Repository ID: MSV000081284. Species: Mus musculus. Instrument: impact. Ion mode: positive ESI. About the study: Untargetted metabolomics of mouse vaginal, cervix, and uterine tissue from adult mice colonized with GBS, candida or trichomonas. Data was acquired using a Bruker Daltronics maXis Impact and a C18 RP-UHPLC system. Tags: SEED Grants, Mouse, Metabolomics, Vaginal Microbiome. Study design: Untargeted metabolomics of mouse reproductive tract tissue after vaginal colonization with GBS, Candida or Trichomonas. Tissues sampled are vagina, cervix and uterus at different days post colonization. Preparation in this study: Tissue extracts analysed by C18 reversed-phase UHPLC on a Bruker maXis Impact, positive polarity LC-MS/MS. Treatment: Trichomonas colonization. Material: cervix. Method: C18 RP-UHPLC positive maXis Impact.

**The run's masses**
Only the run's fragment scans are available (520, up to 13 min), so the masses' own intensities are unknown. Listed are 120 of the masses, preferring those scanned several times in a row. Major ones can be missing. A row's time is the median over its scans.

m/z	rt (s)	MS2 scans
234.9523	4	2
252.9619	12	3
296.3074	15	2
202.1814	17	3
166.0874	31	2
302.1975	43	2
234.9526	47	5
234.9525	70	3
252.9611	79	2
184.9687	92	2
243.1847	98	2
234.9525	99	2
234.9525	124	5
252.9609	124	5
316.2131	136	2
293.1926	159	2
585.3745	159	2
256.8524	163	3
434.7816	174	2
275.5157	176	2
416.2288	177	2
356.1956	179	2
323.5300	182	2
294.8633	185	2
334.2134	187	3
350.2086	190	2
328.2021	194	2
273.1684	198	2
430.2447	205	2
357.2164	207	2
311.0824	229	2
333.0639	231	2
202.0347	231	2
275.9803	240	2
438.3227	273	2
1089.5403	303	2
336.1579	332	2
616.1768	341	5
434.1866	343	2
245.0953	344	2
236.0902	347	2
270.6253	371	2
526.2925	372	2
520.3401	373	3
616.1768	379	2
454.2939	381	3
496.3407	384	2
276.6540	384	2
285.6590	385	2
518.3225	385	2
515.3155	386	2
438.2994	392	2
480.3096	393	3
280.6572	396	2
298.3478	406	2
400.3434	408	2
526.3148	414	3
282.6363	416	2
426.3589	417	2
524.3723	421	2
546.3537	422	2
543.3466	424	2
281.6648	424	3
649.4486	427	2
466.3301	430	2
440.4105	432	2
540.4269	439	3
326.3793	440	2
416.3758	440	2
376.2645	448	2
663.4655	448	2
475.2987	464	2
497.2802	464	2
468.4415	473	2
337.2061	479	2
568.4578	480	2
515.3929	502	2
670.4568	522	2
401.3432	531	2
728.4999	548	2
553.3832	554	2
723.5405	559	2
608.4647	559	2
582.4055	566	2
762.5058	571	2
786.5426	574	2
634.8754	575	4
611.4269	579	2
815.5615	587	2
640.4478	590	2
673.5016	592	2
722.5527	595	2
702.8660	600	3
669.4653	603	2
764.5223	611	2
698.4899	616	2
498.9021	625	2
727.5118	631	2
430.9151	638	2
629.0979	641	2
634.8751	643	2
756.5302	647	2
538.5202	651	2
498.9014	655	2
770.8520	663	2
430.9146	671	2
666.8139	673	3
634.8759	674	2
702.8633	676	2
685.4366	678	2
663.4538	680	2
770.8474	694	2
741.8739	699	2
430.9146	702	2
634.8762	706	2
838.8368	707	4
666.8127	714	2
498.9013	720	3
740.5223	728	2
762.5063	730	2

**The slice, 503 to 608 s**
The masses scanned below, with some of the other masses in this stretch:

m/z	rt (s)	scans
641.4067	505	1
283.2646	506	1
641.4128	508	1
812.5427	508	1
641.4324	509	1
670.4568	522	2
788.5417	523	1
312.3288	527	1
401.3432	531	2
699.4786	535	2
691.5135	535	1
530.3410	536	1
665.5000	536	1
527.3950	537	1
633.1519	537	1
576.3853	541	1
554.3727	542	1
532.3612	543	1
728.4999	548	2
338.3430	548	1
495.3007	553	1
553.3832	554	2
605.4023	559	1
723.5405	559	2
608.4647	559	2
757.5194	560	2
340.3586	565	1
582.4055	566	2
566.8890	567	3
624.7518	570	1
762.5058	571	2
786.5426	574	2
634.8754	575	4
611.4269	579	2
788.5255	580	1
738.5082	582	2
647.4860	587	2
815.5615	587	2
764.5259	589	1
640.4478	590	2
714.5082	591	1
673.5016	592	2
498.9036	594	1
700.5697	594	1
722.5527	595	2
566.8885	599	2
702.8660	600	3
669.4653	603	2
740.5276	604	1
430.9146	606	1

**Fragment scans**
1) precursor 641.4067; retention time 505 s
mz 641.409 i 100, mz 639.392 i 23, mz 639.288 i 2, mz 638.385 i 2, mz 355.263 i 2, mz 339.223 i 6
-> Tentative composition C36H58NaO8+. A better scan would help confirm this.

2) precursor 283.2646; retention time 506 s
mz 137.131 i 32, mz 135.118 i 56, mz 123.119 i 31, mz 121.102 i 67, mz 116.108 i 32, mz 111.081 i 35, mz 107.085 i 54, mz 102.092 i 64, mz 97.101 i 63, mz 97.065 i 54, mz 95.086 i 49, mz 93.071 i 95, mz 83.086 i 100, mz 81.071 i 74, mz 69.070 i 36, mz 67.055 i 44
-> C18H35O2+; most likely C18H34O2 as [M+H]+. No structure assigned.
Peak assignments:
135.118 C10H15+
121.102 C9H13+
111.081 C7H11O+
107.085 C8H11+
97.101 C7H13+
97.065 C6H9O+
95.086 C7H11+
93.071 C7H9+
83.086 C6H11+
81.071 C6H9+
69.070 C5H9+
67.055 C5H7+

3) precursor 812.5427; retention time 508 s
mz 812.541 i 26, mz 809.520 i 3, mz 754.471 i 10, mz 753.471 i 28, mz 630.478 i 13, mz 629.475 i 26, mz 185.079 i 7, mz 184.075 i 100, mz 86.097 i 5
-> Tentative composition C42H80NNaO10P+. Likely class: Glycerophospholipids.
Peak assignments:
812.541 precursor
753.471 C39H71NaO10P+ loss of C3H9N
86.097 C5H12N+

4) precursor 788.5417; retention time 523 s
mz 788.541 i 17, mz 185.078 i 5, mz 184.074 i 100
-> Likely the lipid PS 36:2 (C42H78NO10P, [M+H]+).
Peak assignments:
788.541 precursor
184.074 C5H15NO4P+

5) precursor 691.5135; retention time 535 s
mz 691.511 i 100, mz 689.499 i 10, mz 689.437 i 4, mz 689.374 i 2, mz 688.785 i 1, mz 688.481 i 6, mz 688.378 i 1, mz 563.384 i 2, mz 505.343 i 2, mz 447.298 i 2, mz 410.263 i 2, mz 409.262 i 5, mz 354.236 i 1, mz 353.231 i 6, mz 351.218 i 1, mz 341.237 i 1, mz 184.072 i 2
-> Tentative composition C39H72NaO8+. A better scan would help confirm this.

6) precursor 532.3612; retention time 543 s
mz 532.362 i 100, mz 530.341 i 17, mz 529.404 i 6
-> Tentative composition C29H51NNaO6+. A better scan would help confirm this.

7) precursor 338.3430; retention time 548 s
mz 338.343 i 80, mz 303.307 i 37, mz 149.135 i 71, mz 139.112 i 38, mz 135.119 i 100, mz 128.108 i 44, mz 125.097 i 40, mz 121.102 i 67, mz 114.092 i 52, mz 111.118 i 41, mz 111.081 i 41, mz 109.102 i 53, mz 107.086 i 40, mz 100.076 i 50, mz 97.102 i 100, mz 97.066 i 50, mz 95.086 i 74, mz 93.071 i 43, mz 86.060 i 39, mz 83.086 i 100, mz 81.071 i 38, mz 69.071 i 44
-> C22H44NO+; most likely C22H43NO as [M+H]+. No structure assigned.
Peak assignments:
338.343 precursor
303.307 C22H39+ loss of H2O + NH3
139.112 C9H15O+
128.108 C7H14NO+
125.097 C8H13O+
121.102 C9H13+
114.092 C6H12NO+
111.118 C8H15+
111.081 C7H11O+
109.102 C8H13+
107.086 C8H11+
100.076 C5H10NO+
97.102 C7H13+
97.066 C6H9O+
95.086 C7H11+
93.071 C7H9+
86.060 C4H8NO+
83.086 C6H11+
81.071 C6H9+
69.071 C5H9+

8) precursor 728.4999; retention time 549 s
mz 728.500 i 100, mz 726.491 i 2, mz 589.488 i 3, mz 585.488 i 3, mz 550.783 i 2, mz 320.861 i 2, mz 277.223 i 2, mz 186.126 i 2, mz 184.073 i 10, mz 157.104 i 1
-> Ranked ion formulas (unconfirmed): C36H76NO9P2+ 0.14.

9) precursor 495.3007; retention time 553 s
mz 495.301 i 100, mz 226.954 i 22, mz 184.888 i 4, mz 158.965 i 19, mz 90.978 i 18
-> Composition C29H45NaO3P+; not identified further. This ion alone may not settle the call.

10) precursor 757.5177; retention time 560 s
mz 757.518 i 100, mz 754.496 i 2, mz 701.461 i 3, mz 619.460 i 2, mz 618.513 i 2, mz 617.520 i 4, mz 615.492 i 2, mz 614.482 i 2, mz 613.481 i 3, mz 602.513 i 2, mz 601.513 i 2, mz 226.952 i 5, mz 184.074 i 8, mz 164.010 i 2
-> Tentatively the lipid PS O-34:5 (C40H70NO9P, [M+NH4]+). A better scan would help confirm this.
Peak assignments:
757.518 precursor
618.513 C38H68NO5+
184.074 C5H15NO4P+

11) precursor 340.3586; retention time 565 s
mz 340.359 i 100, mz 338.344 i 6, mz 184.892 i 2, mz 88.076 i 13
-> Composition C22H46NO+; not identified further.
Peak assignments:
340.359 precursor
88.076 C4H10NO+
Candidates for C22H45NO [M+H]+, with the chance of each:
Docosanamide, CCCCCCCCCCCCCCCCCCCCCC(N)=O, p=0.16
4-octadecylmorpholine, CCCCCCCCCCCCCCCCCCN1CCOCC1, p=0.05
other, p=0.79

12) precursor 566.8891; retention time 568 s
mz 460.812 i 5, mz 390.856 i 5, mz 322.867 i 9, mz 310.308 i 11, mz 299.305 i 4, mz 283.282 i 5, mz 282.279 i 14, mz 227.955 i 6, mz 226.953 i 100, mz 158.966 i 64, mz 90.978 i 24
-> Likely salt cluster ion.

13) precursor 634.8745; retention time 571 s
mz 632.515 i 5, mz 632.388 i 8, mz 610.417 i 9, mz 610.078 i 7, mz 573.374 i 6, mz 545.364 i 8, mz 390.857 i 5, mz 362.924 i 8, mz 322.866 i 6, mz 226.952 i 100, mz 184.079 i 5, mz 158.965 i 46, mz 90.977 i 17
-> Likely salt cluster ion.

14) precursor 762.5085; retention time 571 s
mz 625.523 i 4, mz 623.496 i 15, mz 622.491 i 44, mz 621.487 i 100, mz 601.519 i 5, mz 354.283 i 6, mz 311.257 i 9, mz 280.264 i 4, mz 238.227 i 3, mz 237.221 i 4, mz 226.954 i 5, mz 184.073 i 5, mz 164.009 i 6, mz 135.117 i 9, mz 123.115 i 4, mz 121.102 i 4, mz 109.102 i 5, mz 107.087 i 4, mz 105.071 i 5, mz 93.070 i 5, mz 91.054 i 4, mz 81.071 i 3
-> Composition C43H73NO8P+; not identified further.

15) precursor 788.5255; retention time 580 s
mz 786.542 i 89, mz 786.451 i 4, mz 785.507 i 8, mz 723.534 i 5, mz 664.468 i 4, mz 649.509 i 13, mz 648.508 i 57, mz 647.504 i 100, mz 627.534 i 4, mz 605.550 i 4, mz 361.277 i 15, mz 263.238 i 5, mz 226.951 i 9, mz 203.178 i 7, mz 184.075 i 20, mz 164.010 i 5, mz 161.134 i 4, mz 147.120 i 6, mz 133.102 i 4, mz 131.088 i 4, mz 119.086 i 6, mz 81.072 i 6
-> Tentative composition C45H75NO8P+.

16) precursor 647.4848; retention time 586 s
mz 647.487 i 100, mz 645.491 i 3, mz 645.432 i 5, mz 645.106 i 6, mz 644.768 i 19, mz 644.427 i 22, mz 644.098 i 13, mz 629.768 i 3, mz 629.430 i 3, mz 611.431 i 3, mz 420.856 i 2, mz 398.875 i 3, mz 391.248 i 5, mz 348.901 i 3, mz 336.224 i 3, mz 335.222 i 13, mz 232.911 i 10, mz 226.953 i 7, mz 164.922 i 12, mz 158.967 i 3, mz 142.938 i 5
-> Tentative composition C37H68NaO7+. A better scan would help confirm this.

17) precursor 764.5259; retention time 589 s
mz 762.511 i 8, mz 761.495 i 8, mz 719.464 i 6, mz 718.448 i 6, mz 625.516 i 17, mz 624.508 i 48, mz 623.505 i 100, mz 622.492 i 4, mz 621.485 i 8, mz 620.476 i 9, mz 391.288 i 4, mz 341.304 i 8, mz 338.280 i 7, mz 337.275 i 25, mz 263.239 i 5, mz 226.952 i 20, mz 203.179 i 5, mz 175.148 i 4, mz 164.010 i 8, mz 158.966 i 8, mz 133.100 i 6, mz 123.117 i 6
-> Level 3: PE 38:6 | C43H74NO8P | [M+H]+.
Peak assignments:
337.275 C21H37O3+
263.239 C18H31O+
123.117 C9H15+

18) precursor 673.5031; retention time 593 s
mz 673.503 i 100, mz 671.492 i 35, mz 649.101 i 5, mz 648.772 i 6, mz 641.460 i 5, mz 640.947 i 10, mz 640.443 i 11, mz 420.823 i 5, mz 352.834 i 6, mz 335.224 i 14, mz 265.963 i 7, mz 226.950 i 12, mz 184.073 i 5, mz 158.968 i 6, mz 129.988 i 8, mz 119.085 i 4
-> Tentative composition C39H70NaO7+. A better scan would help confirm this.

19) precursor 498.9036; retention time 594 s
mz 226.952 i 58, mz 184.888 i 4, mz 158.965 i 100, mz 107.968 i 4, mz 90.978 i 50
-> Likely salt cluster ion.

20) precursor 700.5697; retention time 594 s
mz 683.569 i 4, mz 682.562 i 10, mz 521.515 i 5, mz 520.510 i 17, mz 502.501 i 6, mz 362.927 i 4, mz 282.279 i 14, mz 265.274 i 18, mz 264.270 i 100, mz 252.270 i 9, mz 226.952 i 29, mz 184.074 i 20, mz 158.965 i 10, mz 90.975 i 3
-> [M+H]+ of HexCer 18:1;O2/16:0, C40H77NO8 (rule-based lipid annotation).
Peak assignments:
682.562 C40H76NO7+ loss of H2O
520.510 C34H66NO2+
502.501 C34H64NO+
282.279 C18H36NO+
264.270 C18H34N+
252.270 C17H34N+

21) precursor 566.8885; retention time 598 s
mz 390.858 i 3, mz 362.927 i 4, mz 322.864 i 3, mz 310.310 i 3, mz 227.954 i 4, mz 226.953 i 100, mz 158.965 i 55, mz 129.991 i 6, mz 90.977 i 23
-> Likely salt cluster ion.

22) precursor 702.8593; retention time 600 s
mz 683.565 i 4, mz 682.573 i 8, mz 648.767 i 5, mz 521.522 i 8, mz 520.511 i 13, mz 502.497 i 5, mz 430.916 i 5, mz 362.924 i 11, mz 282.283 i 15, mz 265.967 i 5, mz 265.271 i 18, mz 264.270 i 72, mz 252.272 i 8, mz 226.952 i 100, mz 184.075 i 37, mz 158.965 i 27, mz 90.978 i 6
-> Likely salt cluster ion. A better scan would help confirm this.

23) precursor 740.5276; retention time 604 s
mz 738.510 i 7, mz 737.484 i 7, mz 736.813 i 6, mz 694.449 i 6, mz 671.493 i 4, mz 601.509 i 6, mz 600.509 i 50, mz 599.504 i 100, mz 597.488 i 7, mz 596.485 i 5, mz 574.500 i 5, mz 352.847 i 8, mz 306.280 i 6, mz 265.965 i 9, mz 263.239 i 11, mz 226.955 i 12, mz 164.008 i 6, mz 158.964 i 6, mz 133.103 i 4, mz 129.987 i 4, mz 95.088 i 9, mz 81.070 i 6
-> [M+H]+ of PE 36:4, C41H74NO8P (rule-based lipid annotation).
Peak assignments:
599.504 C39H67O4+
596.485 C35H67NO4P+
306.280 C20H36NO+
263.239 C18H31O+
81.070 C6H9+

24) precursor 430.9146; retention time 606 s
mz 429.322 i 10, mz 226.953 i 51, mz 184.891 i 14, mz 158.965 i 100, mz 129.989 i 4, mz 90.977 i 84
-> Likely salt cluster ion.

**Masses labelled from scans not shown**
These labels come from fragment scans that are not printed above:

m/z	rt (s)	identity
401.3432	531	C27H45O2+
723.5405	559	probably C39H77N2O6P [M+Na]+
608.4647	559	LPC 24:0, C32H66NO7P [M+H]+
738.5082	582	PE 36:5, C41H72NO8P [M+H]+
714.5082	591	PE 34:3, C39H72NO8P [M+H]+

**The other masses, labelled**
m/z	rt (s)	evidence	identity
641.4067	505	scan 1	tentatively C36H58NaO8+
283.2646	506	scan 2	probably C18H34O2 [M+H]+
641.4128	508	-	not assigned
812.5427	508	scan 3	tentatively C42H80NNaO10P+
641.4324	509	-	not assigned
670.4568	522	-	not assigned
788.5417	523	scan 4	likely PS 36:2, C42H78NO10P [M+H]+
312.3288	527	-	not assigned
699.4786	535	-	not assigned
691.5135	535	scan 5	tentatively C39H72NaO8+
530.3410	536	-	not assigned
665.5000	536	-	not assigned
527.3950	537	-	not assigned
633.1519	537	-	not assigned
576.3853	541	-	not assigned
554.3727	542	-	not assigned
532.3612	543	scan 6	tentatively C29H51NNaO6+
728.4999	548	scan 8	not assigned
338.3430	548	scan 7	probably C22H43NO [M+H]+
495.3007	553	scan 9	probably C29H45NaO3P+
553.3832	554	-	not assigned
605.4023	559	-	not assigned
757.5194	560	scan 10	tentatively PS O-34:5, C40H70NO9P [M+NH4]+
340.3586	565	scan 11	C22H46NO+
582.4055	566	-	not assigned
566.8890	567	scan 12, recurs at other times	probably a salt cluster ion (perhaps background, or a peak's tail)
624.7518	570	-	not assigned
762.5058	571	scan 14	probably C43H73NO8P+
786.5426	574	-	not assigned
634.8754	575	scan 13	probably a salt cluster ion
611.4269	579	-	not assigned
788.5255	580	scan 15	tentatively C45H75NO8P+
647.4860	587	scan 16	tentatively C37H68NaO7+
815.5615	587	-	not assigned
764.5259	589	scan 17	PE 38:6, C43H74NO8P [M+H]+
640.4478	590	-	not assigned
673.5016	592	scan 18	tentatively C39H70NaO7+
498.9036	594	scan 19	probably a salt cluster ion
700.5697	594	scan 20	HexCer 18:1;O2/16:0, C40H77NO8 [M+H]+
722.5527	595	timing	probably [M+Na]+ of the molecule that gives 700.5697 (HexCer 18:1;O2/16:0)
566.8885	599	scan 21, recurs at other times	probably a salt cluster ion (perhaps background, or a peak's tail)
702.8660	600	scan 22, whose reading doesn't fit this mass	not assigned
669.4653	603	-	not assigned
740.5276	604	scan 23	PE 36:4, C41H74NO8P [M+H]+
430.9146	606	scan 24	probably a salt cluster ion

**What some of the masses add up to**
- At 594 s, 2 masses probably come from one molecule, HexCer 18:1;O2/16:0 (C40H77NO8): 700.5697 [M+H]+ and 722.5527 [M+Na]+.